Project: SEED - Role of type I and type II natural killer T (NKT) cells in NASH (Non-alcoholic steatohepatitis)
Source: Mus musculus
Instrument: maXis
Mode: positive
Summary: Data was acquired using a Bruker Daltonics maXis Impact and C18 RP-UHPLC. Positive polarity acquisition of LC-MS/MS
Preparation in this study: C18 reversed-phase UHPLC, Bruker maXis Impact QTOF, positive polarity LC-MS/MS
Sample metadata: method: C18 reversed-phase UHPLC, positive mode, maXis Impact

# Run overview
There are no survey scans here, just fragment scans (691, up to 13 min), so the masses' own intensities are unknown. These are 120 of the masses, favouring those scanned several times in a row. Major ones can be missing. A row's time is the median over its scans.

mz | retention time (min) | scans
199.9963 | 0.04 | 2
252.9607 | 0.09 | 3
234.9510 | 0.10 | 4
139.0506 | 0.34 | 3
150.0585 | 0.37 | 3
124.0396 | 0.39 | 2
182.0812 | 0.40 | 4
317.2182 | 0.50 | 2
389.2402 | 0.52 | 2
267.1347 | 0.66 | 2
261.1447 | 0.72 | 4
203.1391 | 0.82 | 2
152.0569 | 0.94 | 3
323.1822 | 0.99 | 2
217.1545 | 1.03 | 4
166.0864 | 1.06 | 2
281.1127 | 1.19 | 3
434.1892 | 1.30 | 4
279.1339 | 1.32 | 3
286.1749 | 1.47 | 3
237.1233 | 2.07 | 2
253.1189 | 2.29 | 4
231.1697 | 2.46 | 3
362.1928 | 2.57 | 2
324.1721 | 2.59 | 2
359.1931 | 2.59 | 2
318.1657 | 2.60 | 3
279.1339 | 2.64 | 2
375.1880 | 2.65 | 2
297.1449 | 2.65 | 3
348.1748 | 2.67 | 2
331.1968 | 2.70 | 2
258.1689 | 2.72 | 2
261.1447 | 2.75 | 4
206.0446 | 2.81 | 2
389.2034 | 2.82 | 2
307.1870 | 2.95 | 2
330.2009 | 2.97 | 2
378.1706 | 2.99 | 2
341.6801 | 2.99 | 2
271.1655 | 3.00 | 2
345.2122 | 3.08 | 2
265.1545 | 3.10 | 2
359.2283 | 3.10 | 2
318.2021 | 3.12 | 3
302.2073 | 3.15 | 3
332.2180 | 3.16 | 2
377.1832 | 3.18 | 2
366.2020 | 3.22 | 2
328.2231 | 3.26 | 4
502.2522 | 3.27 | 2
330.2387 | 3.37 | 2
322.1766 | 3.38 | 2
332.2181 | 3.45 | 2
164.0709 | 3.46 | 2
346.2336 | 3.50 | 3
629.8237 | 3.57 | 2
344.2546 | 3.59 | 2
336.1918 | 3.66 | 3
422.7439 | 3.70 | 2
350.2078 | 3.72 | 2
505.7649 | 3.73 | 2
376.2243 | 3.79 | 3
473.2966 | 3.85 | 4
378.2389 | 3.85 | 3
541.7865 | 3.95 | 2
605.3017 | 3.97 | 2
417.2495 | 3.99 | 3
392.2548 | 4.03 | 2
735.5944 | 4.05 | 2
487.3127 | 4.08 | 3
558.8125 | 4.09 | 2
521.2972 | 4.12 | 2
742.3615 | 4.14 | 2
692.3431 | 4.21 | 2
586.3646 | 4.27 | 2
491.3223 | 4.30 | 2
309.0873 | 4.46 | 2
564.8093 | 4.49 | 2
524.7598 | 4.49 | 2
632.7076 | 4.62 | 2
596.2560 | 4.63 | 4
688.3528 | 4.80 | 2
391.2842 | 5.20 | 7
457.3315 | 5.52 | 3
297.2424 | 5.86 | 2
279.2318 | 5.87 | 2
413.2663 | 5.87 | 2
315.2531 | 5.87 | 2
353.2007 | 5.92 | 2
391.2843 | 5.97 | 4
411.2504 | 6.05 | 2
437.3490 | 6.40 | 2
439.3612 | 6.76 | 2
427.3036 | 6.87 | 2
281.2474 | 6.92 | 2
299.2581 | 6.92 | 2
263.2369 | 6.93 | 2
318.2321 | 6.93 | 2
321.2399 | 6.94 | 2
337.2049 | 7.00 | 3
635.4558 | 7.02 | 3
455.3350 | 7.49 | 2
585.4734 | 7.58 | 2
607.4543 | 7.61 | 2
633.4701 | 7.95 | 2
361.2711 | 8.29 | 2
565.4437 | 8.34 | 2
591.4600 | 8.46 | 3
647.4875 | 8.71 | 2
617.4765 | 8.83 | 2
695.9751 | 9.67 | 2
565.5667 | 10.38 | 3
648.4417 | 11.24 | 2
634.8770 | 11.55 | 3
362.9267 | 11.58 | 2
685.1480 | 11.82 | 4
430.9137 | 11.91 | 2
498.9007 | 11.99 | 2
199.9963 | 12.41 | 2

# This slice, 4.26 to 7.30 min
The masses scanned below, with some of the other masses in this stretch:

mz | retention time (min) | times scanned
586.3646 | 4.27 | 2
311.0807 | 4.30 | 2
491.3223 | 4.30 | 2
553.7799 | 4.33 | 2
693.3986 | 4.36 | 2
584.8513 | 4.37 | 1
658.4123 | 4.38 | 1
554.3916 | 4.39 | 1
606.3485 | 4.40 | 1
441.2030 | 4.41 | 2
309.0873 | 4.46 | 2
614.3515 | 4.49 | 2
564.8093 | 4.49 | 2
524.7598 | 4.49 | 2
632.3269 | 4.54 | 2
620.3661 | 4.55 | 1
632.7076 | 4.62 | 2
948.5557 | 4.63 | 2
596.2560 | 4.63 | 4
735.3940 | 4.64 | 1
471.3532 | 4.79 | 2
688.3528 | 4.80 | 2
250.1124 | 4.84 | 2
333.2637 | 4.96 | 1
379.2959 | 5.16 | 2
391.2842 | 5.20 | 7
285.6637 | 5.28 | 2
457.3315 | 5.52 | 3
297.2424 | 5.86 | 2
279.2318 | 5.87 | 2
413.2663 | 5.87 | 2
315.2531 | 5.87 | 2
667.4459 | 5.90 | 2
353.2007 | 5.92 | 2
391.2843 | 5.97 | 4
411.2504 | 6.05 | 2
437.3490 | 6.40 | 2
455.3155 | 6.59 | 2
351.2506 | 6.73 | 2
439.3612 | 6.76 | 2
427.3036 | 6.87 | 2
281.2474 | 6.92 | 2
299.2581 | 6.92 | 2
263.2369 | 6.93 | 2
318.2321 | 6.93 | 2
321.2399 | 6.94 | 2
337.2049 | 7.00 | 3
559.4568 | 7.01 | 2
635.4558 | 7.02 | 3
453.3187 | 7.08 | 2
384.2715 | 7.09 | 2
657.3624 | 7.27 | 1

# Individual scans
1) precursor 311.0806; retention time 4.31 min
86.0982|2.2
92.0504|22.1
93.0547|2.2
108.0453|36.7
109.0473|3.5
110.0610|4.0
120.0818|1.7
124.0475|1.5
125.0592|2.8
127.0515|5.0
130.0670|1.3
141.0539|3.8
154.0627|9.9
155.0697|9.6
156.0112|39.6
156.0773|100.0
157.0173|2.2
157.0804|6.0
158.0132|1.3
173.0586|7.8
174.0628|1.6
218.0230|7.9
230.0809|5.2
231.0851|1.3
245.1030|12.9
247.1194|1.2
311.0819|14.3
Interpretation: [M+H]+ of C12H14N4O4S, probably Sulfadimethoxine, COc1cc(NS(=O)(=O)c2ccc(N)cc2)nc(OC)n1.
Peaks:
m/z 92.0504 C6H6N+
m/z 108.0453 C6H6NO+
m/z 110.0610 C6H8NO+
m/z 127.0515 C5H7N2O2+
m/z 156.0112 C6H6NO2S+
m/z 156.0773 C6H10N3O2+
m/z 218.0230 C6H8N3O4S+
m/z 311.0819 precursor
Ranked candidates for C12H14N4O4S [M+H]+:
79% Sulfadimethoxine, COc1cc(NS(=O)(=O)c2ccc(N)cc2)nc(OC)n1
9% sulphamoprine, COc1cc(OC)nc(NS(=O)(=O)c2ccc(N)cc2)n1
5% Sulfadoxine, COc1ncnc(NS(=O)(=O)c2ccc(N)cc2)c1OC
7% none of these

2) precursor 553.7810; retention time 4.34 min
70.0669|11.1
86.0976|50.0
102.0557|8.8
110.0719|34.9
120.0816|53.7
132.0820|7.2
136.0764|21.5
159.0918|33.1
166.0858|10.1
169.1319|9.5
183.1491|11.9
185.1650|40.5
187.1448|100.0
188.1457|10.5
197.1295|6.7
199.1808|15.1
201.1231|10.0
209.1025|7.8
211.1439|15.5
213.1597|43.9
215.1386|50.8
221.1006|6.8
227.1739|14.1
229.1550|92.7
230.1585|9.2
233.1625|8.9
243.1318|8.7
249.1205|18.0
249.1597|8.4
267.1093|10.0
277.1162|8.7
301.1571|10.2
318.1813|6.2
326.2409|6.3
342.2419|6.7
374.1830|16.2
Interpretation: Small ions: 159.0918 C10H11N2+, 110.0719 C5H8N3+, 102.0557 C4H8NO2+. Commonly read as 159.0918 (tryptophan immonium), 110.0719 (histidine immonium), though other structures fit. No confident formula. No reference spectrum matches.

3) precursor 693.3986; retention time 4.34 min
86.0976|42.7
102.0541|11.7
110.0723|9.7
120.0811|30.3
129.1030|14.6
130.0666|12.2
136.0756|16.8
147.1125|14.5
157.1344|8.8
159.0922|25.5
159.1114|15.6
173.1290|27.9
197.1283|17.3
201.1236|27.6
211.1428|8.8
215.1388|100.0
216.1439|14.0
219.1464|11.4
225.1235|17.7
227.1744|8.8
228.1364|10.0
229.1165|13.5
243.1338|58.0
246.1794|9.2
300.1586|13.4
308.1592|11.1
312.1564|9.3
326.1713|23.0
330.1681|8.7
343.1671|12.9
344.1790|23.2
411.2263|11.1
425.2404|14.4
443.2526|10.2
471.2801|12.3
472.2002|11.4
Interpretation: Small ions: 173.1290 C8H17N2O2+, 159.0922 C10H11N2+, 157.1344 C8H17N2O+. Commonly read as 159.0922 (tryptophan immonium), though other structures fit. No confident formula. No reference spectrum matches.

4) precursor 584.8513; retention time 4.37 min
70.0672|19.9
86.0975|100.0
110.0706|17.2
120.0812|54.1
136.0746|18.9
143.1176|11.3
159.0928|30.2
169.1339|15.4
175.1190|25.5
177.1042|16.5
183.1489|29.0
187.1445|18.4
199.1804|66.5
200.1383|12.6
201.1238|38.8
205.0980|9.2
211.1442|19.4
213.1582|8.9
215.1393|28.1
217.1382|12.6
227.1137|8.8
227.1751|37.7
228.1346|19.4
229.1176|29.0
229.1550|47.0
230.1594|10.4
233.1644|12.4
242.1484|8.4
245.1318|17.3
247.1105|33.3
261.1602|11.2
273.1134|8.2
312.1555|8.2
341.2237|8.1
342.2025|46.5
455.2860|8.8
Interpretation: Small ions: 169.1339 C9H17N2O+. No confident formula. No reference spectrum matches.

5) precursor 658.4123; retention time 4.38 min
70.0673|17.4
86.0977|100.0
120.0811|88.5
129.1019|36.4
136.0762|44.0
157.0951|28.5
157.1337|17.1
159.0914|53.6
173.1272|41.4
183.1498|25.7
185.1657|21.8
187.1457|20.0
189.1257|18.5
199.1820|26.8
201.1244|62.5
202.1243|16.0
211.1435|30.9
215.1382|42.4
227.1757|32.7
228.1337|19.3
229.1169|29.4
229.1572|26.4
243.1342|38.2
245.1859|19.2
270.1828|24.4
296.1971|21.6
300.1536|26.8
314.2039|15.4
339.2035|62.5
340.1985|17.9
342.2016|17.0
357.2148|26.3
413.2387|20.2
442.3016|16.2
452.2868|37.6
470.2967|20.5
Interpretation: Small ions: 157.1337 C8H17N2O+. No confident formula. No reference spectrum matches.

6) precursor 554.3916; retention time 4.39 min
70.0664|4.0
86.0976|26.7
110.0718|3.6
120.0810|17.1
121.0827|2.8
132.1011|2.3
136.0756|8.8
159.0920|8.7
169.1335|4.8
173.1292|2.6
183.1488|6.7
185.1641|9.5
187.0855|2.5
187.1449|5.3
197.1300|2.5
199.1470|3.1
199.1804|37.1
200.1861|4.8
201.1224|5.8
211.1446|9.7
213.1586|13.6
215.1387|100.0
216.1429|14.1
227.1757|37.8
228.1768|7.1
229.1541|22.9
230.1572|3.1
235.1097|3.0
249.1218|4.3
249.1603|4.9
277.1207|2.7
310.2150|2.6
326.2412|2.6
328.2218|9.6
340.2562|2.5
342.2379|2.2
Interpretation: C28H52N5O6+; most likely C28H51N5O6 as [M+H]+. No structure assigned.
Peaks:
m/z 86.0976 C5H12N+
m/z 159.0920 C10H11N2+
m/z 169.1335 C9H17N2O+
m/z 183.1488 C10H19N2O+
m/z 187.1449 C9H19N2O2+
m/z 199.1804 C11H23N2O+
m/z 211.1446 C11H19N2O2+
m/z 227.1757 C12H23N2O2+
m/z 249.1603 C14H21N2O2+

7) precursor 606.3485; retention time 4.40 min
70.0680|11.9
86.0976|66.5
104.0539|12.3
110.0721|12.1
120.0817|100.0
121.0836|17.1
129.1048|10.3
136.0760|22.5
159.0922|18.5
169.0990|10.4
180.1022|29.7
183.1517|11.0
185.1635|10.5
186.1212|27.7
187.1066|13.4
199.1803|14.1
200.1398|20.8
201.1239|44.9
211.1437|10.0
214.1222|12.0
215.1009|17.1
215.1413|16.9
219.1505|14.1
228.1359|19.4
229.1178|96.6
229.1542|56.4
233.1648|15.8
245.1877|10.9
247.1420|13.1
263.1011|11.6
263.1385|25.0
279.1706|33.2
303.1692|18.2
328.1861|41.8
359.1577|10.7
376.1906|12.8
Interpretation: C30H48N5O8+; most likely C30H47N5O8 as [M+H]+. No structure assigned. This scan alone may not settle the call.
Peaks:
m/z 86.0976 C5H12N+
m/z 110.0721 C5H8N3+
m/z 159.0922 C10H11N2+
m/z 180.1022 C10H14NO2+
m/z 199.1803 C11H23N2O+
m/z 200.1398 C9H18N3O2+
m/z 201.1239 C9H17N2O3+
m/z 211.1437 C9H17N5O+•
m/z 214.1222 C12H14N4+•
m/z 219.1505 C13H19N2O+
m/z 228.1359 C10H18N3O3+
m/z 229.1178 C8H15N5O3+•
m/z 233.1648 C14H21N2O+
m/z 245.1877 C12H25N2O3+
m/z 263.1385 C12H17N5O2+•
m/z 279.1706 C15H23N2O3+
m/z 359.1577 C14H23N4O7+

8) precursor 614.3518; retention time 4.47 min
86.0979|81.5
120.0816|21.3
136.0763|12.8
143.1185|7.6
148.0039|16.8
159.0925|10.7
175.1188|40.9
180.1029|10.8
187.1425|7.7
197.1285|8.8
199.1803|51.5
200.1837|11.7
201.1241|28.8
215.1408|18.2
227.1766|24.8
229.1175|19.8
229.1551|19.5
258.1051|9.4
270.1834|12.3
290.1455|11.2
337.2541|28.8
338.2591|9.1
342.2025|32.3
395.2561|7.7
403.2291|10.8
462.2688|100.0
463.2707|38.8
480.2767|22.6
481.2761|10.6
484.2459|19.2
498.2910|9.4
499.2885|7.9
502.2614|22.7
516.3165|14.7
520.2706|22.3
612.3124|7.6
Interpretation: Small ions: 159.0925 C10H11N2+, 143.1185 C7H15N2O+. No confident formula. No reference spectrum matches.

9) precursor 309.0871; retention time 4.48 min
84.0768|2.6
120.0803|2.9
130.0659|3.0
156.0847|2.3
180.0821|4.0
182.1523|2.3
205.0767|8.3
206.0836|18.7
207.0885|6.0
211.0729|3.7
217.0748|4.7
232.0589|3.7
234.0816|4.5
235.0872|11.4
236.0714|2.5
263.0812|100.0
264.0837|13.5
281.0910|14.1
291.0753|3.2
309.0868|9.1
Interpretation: Composition C17H13N2O4+; not identified further.

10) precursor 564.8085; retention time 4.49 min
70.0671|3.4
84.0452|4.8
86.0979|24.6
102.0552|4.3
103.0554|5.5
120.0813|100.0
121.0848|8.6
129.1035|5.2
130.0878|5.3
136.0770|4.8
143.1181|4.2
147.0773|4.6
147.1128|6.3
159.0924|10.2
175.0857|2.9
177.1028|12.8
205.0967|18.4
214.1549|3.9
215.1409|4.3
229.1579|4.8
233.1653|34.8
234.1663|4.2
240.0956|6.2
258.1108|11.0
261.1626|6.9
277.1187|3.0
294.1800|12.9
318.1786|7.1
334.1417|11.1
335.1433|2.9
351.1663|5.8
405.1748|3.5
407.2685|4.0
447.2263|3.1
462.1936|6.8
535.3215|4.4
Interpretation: Small ions: 159.0924 C10H11N2+. No confident formula. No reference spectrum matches.

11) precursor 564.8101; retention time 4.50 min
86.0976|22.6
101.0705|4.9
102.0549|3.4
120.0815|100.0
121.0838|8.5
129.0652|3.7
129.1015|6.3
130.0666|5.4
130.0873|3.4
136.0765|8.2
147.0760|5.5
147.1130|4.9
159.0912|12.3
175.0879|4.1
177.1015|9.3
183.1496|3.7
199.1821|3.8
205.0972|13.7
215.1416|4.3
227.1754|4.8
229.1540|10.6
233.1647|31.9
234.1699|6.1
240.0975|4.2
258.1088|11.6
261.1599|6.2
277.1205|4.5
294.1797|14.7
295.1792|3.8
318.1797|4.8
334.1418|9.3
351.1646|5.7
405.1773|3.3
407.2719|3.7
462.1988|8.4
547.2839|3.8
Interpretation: No confident formula. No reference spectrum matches.

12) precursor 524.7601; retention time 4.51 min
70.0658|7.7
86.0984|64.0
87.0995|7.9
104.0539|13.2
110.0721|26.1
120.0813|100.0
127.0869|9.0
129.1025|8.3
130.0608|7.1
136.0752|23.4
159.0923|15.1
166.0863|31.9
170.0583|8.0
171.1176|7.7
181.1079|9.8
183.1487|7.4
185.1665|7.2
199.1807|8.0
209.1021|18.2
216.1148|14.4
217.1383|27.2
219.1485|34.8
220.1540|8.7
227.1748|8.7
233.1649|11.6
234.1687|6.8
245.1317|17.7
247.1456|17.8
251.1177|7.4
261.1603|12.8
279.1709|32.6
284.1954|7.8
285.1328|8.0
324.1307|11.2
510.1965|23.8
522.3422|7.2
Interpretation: Small ions: 171.1176 C13H15+, 159.0923 C10H11N2+, 127.0869 C6H11N2O+, 110.0721 C5H8N3+, 70.0658 C4H8N+. Commonly read as 159.0923 (tryptophan immonium), 110.0721 (histidine immonium), though other structures fit. No confident formula. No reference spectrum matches.

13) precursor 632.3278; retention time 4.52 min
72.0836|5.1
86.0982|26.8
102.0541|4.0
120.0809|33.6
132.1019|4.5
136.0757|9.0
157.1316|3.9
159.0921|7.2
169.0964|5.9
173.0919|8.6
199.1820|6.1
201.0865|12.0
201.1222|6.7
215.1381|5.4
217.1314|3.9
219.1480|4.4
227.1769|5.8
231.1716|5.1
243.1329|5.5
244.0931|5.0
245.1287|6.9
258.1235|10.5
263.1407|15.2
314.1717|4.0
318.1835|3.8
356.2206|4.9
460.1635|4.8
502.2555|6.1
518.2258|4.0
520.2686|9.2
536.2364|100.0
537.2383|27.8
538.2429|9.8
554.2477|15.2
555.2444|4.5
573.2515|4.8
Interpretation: Small ions: 159.0921 C10H11N2+. No confident formula. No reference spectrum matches.

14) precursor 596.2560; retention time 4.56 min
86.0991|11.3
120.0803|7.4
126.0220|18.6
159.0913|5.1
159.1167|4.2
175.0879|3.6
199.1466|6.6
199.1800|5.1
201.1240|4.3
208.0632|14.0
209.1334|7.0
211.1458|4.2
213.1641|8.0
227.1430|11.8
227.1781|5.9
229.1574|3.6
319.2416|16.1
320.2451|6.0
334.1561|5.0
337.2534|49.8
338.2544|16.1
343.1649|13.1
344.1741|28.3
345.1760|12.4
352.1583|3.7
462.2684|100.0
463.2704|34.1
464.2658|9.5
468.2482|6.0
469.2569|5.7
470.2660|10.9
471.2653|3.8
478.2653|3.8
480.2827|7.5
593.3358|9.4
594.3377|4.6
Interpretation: Composition C26H46NO10S2+; not identified further.

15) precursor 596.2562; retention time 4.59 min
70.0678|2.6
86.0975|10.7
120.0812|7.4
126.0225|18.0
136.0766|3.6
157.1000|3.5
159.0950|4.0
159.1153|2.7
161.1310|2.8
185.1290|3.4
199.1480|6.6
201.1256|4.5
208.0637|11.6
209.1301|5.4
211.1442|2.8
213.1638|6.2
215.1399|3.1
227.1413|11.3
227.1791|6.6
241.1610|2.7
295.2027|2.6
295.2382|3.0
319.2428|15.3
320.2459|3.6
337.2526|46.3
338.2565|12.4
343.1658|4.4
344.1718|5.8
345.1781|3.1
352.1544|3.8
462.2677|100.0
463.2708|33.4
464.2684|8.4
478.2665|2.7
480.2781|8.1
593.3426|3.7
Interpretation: Composition C26H46NO10S2+; not identified further.

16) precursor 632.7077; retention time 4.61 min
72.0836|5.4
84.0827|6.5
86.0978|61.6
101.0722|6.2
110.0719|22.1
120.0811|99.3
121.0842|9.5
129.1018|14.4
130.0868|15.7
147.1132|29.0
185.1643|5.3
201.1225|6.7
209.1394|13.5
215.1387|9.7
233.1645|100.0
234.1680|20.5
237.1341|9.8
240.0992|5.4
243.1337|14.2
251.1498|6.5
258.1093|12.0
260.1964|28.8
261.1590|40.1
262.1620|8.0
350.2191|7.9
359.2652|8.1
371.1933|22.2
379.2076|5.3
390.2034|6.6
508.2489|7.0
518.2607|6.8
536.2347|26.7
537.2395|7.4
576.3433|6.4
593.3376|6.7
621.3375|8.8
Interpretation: Small ions: 110.0719 C5H8N3+. Commonly read as 110.0719 (histidine immonium), though other structures fit. No confident formula. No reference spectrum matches.

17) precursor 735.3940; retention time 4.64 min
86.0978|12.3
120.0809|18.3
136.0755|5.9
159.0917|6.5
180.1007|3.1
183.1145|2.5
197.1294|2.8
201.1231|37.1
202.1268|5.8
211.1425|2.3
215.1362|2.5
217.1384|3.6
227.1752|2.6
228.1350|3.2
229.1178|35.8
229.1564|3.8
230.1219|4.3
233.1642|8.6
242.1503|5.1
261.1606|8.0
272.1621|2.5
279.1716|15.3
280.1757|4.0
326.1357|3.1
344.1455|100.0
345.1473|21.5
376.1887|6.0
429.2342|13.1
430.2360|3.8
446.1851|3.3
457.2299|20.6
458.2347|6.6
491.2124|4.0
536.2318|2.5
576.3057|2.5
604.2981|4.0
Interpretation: C35H55N6O11+; most likely C35H54N6O11 as [M+H]+. No structure assigned.
Peaks:
m/z 159.0917 C10H11N2+
m/z 201.1231 C9H17N2O3+
m/z 229.1178 C8H15N5O3+•
m/z 242.1503 C11H20N3O3+
m/z 261.1606 C15H21N2O2+
m/z 279.1716 C15H23N2O3+
m/z 376.1887 C19H26N3O5+
m/z 429.2342 C18H37O11+
m/z 457.2299 C20H33N4O8+

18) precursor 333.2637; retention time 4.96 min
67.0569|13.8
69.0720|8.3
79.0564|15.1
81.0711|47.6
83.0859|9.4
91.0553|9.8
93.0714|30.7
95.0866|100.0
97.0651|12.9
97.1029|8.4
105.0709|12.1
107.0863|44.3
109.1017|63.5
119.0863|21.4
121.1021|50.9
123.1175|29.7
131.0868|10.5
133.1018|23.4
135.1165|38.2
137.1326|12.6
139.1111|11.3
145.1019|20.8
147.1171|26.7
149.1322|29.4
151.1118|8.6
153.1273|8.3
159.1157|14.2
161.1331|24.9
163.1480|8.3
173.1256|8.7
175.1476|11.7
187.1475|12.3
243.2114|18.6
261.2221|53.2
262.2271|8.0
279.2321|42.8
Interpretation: C18H37O5+; most likely C18H36O5 as [M+H]+. No structure assigned.
Peaks:
m/z 83.0859 C6H11+
m/z 91.0553 C7H7+
m/z 95.0866 C7H11+
m/z 97.0651 C6H9O+
m/z 105.0709 C8H9+
m/z 107.0863 C8H11+
m/z 109.1017 C8H13+
m/z 119.0863 C9H11+
m/z 121.1021 C9H13+
m/z 123.1175 C9H15+
m/z 131.0868 C10H11+
m/z 133.1018 C10H13+
m/z 135.1165 C10H15+
m/z 137.1326 C10H17+
m/z 145.1019 C11H13+
m/z 149.1322 C11H17+
m/z 151.1118 C10H15O+
m/z 153.1273 C10H17O+
m/z 161.1331 C12H17+
m/z 163.1480 C12H19+
m/z 243.2114 C18H27+
m/z 261.2221 C18H29O+
m/z 279.2321 C18H31O2+

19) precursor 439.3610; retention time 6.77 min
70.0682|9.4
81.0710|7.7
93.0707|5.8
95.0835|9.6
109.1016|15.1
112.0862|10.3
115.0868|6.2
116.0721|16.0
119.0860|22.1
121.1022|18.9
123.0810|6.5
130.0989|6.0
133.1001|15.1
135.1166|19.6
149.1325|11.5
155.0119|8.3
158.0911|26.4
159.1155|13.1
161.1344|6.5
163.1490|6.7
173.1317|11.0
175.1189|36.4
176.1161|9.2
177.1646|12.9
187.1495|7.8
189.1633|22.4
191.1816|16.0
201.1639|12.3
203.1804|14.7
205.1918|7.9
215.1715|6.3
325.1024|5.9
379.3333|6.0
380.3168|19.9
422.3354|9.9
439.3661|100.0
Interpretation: Neutral losses: NH3 to 422.3354. Small ions: 163.1490 C12H19+, 149.1325 C11H17+, 123.0810 C8H11O+, 119.0860 C9H11+, 115.0868 C5H11N2O+, 109.1016 C8H13+. No confident formula. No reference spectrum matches.

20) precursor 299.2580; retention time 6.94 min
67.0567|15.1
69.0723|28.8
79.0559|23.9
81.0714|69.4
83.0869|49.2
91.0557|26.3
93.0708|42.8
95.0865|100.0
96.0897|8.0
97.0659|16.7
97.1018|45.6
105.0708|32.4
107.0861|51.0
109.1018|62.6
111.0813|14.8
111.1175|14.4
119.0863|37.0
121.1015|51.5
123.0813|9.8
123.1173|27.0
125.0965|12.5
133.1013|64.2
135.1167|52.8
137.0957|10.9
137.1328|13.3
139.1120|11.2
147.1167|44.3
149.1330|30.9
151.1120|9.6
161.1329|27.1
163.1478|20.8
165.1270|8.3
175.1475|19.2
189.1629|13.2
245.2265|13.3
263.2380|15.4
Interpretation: Tentatively the lipid FA 18:1;O (C18H34O3, [M+H]+).
Peaks:
m/z 93.0708 C7H9+
m/z 95.0865 C7H11+
m/z 97.0659 C6H9O+
m/z 97.1018 C7H13+
m/z 105.0708 C8H9+
m/z 107.0861 C8H11+
m/z 109.1018 C8H13+
m/z 111.0813 C7H11O+
m/z 111.1175 C8H15+
m/z 119.0863 C9H11+
m/z 121.1015 C9H13+
m/z 123.0813 C8H11O+
m/z 123.1173 C9H15+
m/z 125.0965 C8H13O+
m/z 133.1013 C10H13+
m/z 135.1167 C10H15+
m/z 137.0957 C9H13O+
m/z 137.1328 C10H17+
m/z 139.1120 C9H15O+
m/z 149.1330 C11H17+
m/z 151.1120 C10H15O+
m/z 161.1329 C12H17+
m/z 163.1478 C12H19+
m/z 245.2265 C18H29+
m/z 263.2380 C18H31O+

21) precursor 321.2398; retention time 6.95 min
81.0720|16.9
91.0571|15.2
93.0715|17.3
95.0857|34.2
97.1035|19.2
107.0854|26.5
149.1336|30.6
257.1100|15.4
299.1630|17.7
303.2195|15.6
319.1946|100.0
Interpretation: Comes out with scan 20, and together they fit one molecule, C18H34O3, as [M+H]+ there and [M+Na]+ here. The ion is then C18H34NaO3+.

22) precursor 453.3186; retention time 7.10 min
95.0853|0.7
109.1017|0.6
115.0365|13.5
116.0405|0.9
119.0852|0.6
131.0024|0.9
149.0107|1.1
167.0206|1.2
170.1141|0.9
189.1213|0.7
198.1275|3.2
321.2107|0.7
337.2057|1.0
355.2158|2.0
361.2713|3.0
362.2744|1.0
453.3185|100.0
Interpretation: C24H46NaO6+; most likely C24H46O6 as [M+Na]+. No structure assigned.
Peaks:
m/z 95.0853 C7H11+
m/z 109.1017 C8H13+
m/z 115.0365 C3H8NaO3+
m/z 119.0852 C9H11+
m/z 361.2713 C21H38NaO3+
m/z 453.3185 precursor

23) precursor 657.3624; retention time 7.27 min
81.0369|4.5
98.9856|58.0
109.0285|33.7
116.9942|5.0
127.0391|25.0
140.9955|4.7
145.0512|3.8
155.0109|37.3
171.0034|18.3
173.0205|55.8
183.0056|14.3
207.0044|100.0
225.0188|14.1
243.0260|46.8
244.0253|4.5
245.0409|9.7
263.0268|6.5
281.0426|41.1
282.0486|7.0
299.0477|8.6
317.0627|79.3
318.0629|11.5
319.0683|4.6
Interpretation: Small ions: 127.0391 C6H7O3+, 109.0285 C6H5O2+. No confident formula. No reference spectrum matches.

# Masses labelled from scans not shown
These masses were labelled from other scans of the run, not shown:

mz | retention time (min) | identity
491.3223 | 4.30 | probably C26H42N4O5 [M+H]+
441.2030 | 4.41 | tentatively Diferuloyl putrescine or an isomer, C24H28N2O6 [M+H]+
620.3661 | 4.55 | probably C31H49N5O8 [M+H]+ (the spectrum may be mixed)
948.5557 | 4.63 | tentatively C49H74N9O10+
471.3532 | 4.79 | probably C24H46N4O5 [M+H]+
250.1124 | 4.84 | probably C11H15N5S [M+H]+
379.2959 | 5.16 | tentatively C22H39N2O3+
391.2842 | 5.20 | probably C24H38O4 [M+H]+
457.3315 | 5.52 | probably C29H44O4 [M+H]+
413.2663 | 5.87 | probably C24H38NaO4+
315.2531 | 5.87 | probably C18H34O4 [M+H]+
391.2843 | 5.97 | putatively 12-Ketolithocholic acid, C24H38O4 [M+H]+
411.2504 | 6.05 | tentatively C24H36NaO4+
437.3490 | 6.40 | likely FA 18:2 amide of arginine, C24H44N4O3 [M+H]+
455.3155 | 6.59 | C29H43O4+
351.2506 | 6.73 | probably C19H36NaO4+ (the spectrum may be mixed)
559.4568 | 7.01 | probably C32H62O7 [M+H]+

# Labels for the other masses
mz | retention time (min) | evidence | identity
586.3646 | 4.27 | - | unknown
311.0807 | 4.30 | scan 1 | likely Sulfadimethoxine, C12H14N4O4S [M+H]+, often an added standard
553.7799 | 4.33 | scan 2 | unknown
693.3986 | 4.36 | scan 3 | unknown
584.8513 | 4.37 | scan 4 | unknown
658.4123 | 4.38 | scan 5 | unknown
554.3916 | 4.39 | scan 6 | probably C28H51N5O6 [M+H]+
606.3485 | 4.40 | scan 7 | probably C30H47N5O8 [M+H]+
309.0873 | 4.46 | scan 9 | probably C17H13N2O4+
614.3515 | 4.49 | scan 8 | unknown
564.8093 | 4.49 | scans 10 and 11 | unknown
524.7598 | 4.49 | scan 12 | unknown
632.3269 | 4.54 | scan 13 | unknown
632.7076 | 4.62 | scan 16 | unknown
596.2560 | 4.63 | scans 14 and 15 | probably C26H46NO10S2+
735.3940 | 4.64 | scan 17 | probably C35H54N6O11 [M+H]+
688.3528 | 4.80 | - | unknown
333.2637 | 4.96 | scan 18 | probably C18H36O5 [M+H]+
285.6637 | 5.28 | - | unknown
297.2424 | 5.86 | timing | probably [M+H-H2O]+ of the molecule that gives 315.2531 (C18H34O4)
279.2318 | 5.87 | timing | probably [M+H-2H2O]+ of the molecule that gives 315.2531 (C18H34O4)
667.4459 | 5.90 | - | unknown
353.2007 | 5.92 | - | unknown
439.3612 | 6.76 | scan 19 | unknown
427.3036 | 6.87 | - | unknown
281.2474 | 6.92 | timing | probably [M+H-H2O]+ of the molecule that gives 299.2581 (tentatively FA 18:1;O)
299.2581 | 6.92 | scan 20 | tentatively FA 18:1;O, C18H34O3 [M+H]+
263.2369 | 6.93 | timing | probably [M+H-2H2O]+ of the molecule that gives 299.2581 (tentatively FA 18:1;O)
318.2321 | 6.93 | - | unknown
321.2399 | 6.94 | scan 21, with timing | probably [M+Na]+ of the molecule that gives 299.2581 (tentatively FA 18:1;O)
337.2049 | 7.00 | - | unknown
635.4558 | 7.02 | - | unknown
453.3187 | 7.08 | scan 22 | probably C24H46O6 [M+Na]+
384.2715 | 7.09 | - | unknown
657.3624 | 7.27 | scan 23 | unknown

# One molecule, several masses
- At 5.87 min, 3 masses probably come from one molecule, C18H34O4: 315.2531 [M+H]+, 297.2424 [M+H-H2O]+ and 279.2318 [M+H-2H2O]+.
- At 6.92 min, 4 masses probably come from one molecule, tentatively FA 18:1;O (C18H34O3): 299.2581 [M+H]+, 321.2399 [M+Na]+, 281.2474 [M+H-H2O]+ and 263.2369 [M+H-2H2O]+.